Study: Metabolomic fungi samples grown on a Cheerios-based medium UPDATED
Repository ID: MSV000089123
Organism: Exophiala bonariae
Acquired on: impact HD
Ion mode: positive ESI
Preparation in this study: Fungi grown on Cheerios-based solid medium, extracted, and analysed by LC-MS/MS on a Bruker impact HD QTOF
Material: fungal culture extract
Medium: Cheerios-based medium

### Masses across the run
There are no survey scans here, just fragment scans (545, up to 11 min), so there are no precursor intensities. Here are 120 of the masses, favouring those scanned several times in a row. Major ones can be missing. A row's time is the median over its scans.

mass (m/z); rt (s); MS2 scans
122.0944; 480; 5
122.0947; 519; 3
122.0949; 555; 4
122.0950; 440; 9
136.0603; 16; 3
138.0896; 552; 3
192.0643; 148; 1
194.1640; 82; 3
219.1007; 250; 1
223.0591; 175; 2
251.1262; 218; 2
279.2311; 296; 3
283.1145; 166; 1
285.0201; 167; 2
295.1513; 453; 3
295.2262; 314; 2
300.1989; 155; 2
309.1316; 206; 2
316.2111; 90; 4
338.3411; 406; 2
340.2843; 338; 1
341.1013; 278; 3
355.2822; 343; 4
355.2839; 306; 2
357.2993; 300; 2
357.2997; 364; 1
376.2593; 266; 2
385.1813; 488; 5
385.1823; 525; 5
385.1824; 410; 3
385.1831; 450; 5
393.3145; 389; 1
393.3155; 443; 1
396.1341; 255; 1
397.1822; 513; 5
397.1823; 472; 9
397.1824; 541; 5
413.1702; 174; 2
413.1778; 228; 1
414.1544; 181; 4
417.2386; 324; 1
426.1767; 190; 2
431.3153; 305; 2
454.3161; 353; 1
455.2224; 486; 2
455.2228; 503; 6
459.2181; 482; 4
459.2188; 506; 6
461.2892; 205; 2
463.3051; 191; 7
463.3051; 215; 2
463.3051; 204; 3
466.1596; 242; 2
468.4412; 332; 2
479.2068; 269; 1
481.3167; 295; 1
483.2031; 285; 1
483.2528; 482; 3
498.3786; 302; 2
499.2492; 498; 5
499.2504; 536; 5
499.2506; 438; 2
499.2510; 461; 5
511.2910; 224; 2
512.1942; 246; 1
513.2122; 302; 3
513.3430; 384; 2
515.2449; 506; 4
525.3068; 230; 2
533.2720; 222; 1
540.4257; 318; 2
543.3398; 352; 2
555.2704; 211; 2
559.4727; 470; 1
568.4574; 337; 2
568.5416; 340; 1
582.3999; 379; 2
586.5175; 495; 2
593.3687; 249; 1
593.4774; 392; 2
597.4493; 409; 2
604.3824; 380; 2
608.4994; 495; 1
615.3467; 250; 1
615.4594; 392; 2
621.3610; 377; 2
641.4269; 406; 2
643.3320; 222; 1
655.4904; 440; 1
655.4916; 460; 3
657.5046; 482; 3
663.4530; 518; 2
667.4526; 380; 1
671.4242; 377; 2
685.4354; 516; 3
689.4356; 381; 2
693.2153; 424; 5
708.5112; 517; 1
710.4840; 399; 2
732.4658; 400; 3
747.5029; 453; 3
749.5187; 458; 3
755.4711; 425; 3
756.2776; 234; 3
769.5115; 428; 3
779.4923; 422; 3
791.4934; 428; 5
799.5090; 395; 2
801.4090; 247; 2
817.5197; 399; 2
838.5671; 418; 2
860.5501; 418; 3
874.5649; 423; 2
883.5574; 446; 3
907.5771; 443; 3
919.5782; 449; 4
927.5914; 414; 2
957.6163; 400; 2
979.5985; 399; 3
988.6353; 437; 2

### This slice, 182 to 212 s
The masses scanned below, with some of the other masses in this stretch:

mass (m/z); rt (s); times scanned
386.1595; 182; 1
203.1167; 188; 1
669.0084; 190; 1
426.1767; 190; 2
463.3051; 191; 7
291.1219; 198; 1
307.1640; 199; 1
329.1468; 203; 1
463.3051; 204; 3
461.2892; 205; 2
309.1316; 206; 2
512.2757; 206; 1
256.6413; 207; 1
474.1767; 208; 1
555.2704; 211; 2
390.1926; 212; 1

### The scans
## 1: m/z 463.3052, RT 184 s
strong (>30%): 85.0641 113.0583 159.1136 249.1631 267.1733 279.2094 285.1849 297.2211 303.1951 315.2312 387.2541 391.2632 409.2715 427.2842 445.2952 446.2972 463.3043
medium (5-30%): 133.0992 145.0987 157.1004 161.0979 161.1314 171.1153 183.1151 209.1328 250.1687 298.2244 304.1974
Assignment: Ion formula C27H43O6+; adduct and structure open. This scan alone may not settle the call.

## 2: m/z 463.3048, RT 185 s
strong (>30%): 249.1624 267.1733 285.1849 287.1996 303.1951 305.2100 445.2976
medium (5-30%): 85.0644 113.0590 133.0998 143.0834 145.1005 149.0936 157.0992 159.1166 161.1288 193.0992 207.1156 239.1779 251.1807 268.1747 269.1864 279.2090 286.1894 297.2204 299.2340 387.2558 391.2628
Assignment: Ion formula C27H43O6+; adduct and structure open. This scan alone may not settle the call.

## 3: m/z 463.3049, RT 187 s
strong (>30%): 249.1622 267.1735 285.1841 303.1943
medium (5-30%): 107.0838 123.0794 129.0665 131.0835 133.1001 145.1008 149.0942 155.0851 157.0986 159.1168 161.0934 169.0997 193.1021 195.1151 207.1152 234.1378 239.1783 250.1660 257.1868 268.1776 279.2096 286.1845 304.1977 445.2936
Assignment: Ion formula C27H43O6+; adduct and structure open. This scan alone may not settle the call.

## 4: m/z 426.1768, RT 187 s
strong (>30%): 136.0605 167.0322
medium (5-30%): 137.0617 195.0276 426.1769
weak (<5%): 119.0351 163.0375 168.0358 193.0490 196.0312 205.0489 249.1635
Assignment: Ion C21H24N5O5+, likely [M+H]+ of C21H23N5O5; structure open.
Peaks:
- m/z 136.0605 C5H6N5+
- m/z 167.0322 C8H7O4+
- m/z 426.1769 precursor
Possible structures for C21H23N5O5 [M+H]+ (probability):
- CC1CCCC(n2cnc3c(N)ncnc32)CC(=O)c2c(O)cc(O)cc2CC(=O)O1 (in silico): 0.17
- something else: 0.83

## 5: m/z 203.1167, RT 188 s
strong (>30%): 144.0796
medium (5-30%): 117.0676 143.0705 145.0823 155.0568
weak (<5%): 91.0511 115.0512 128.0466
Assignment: Ion formula probably C12H15N2O+. Possibly formed in the source.
Peaks:
- m/z 143.0705 C10H9N+•
- m/z 144.0796 C10H10N+ loss of C2H5NO

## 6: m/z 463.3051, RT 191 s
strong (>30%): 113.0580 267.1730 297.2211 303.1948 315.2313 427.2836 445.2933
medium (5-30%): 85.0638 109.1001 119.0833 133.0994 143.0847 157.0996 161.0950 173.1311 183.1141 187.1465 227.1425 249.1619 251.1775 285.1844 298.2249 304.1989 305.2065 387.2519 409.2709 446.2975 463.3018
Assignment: Ion formula C27H43O6+; adduct and structure open. This scan alone may not settle the call.

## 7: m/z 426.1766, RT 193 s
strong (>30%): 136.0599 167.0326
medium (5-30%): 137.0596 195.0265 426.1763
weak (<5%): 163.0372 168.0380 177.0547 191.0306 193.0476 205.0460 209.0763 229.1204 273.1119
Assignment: Ion C21H24N5O5+, likely [M+H]+ of C21H23N5O5; structure open.
Peaks:
- m/z 195.0265 C9H7O5+
- m/z 426.1763 precursor
Possible structures for C21H23N5O5 [M+H]+ (probability):
- CC1CCCC(n2cnc3c(N)ncnc32)CC(=O)c2c(O)cc(O)cc2CC(=O)O1 (in silico): 0.17
- something else: 0.83

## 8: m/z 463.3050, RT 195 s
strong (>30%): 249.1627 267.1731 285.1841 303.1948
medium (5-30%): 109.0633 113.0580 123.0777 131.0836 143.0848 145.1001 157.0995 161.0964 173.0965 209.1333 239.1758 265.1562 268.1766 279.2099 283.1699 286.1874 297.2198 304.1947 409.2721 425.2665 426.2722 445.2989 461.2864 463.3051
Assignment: Ion formula C27H43O6+; adduct and structure open. This scan alone may not settle the call.

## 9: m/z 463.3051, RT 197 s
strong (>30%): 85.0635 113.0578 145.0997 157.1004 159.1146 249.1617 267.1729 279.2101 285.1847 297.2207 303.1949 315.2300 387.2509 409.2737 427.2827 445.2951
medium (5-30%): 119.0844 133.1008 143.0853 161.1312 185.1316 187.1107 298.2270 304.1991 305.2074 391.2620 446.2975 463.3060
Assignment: Ion C27H43O6+, likely [M+H]+ of C27H42O6; structure open.

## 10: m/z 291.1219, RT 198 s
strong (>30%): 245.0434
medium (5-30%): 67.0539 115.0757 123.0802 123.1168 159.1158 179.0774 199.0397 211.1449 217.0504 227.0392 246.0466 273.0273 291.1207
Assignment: Ion formula probably C16H19O5+. This scan alone may not settle the call. Some main peaks are unassigned, so the spectrum may be mixed.

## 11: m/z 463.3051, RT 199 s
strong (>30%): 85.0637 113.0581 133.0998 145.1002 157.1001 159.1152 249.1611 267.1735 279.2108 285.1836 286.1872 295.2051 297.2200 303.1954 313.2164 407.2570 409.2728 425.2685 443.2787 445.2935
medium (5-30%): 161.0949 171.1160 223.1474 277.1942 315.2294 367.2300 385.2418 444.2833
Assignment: Ion formula probably C27H43O6+.

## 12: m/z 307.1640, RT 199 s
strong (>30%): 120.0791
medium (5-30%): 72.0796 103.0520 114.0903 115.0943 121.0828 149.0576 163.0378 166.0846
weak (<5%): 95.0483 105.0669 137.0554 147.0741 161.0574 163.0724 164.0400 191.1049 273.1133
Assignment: Level 3: related to the [M+H]+ ion of Valylphenylalanine, CC(C)C(N)C(=O)NC(Cc1ccccc1)C(=O)O, with +C2H2O (+42.0106 Da). (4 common, 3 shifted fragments) Formula C16H22N2O4, [M+H]+. Treat the relationship as a lead only.
Peaks:
- m/z 72.0796 C4H10N+
- m/z 114.0903 C6H12NO+
- m/z 120.0791 C8H10N+
- m/z 147.0741 C5H11N2O3+
- m/z 149.0576 C9H9O2+
- m/z 166.0846 C9H12NO2+

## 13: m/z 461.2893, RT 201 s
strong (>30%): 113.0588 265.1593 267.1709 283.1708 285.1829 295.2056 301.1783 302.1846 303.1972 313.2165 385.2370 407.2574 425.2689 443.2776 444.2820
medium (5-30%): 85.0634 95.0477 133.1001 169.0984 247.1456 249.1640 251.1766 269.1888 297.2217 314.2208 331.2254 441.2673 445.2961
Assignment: Ion formula probably C27H41O6+. This scan alone may not settle the call.

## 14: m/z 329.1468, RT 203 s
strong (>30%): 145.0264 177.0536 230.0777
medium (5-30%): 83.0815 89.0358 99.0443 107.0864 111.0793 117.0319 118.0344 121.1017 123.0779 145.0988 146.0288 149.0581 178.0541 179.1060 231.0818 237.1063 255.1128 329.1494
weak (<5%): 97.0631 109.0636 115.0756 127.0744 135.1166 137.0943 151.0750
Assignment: Comes out with scan 12, and together they fit one molecule, C16H22N2O4, as [M+H]+ there and [M+Na]+ here. So this ion is probably C16H22N2NaO4+.
Peaks:
- m/z 97.0631 C6H9O+
- m/z 109.0636 C7H9O+
- m/z 111.0793 C7H11O+
- m/z 117.0319 C8H5O+
- m/z 127.0744 C7H11O2+
- m/z 137.0943 C9H13O+
- m/z 145.0264 C9H5O2+
- m/z 145.0988 C11H13+
- m/z 149.0581 C9H9O2+
- m/z 177.0536 C10H9O3+
- m/z 237.1063 C11H18NaO4+ loss of C5H4N2

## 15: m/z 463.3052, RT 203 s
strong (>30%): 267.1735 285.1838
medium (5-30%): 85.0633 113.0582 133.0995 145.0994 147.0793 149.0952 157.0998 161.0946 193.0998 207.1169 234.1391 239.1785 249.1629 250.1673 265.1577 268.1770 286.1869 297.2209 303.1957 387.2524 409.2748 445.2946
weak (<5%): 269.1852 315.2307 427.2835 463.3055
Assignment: Ion formula C27H43O6+; adduct and structure open. This scan alone may not settle the call.

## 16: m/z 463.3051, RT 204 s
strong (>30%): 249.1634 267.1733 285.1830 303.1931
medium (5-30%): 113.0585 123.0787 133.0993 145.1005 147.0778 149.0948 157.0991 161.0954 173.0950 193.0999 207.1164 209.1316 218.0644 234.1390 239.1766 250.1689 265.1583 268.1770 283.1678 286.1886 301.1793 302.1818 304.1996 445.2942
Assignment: Ion C27H43O6+, likely [M+H]+ of C27H42O6; structure open.

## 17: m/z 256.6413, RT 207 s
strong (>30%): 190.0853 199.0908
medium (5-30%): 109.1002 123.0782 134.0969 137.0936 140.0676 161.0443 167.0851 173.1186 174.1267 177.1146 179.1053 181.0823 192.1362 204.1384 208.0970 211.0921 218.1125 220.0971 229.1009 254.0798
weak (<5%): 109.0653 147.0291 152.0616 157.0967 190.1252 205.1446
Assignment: No formula scored well. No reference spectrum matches.

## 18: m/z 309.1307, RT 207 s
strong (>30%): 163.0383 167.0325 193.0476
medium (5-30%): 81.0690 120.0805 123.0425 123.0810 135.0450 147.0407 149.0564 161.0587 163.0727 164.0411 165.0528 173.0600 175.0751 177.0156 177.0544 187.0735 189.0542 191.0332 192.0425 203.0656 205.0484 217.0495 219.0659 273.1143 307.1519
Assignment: [M+H]+ of C16H20O6; a weak lead is CC1CCCC(O)CC(=O)Cc2cc(O)cc(O)c2C(=O)O1 or something close to it. Class: Macrolides and analogues.
Peaks:
- m/z 81.0690 C6H9+
- m/z 161.0587 C10H9O2+
- m/z 163.0383 C9H7O3+
- m/z 165.0528 C9H9O3+
- m/z 167.0325 C8H7O4+
- m/z 177.0156 C9H5O4+
- m/z 187.0735 C12H11O2+
- m/z 193.0476 C10H9O4+
- m/z 205.0484 C11H9O4+
Possible structures for C16H20O6 [M+H]+ (probability):
- CC1CCCC(O)CC(=O)Cc2cc(O)cc(O)c2C(=O)O1: 0.07
- 11-Hydroxycurvularin, CC1CCCC(O)CC(=O)c2c(O)cc(O)cc2CC(=O)O1: 0.03
- something else: 0.90

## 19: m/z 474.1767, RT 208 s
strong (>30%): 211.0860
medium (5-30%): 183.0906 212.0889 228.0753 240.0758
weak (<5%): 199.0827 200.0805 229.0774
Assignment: Ion formula C25H24N5O5+; adduct and structure open.

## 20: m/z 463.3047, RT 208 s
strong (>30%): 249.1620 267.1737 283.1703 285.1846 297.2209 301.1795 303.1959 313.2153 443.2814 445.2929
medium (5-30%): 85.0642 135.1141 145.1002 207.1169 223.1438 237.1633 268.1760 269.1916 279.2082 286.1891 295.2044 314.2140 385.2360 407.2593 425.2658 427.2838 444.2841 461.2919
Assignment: Ion formula C27H43O6+; adduct and structure open. This scan alone may not settle the call.

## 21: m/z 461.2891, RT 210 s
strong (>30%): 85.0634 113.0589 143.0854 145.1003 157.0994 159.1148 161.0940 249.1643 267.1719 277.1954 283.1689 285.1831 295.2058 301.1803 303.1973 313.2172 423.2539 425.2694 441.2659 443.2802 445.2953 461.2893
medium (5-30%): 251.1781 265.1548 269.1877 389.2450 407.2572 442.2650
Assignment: Ion formula C27H41O6+; adduct and structure open. This scan alone may not settle the call.

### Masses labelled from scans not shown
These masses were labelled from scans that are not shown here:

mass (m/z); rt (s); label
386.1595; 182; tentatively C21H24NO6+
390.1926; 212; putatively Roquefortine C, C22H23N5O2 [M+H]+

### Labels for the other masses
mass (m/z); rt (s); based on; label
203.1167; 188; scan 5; tentatively C12H15N2O+
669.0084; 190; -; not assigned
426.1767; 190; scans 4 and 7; probably C21H23N5O5 [M+H]+
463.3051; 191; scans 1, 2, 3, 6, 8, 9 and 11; probably C27H42O6 [M+H]+
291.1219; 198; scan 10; tentatively C16H19O5+ (the spectrum may be mixed)
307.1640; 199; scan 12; probably C16H22N2O4 [M+H]+
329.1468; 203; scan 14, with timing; probably [M+Na]+ of the molecule that gives 307.1640 (C16H22N2O4)
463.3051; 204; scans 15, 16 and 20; probably C27H42O6 [M+H]+
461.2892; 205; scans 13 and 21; tentatively C27H41O6+
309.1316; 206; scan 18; tentatively CC1CCCC(O)CC(=O)Cc2cc(O)cc(O)c2C(=O)O1 or an isomer, C16H20O6 [M+H]+
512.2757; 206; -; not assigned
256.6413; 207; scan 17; not assigned
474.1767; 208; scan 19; probably C25H24N5O5+
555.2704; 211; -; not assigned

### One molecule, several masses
- At 199 s, 2 masses probably come from one molecule, C16H22N2O4: 307.1640 [M+H]+ and 329.1468 [M+Na]+.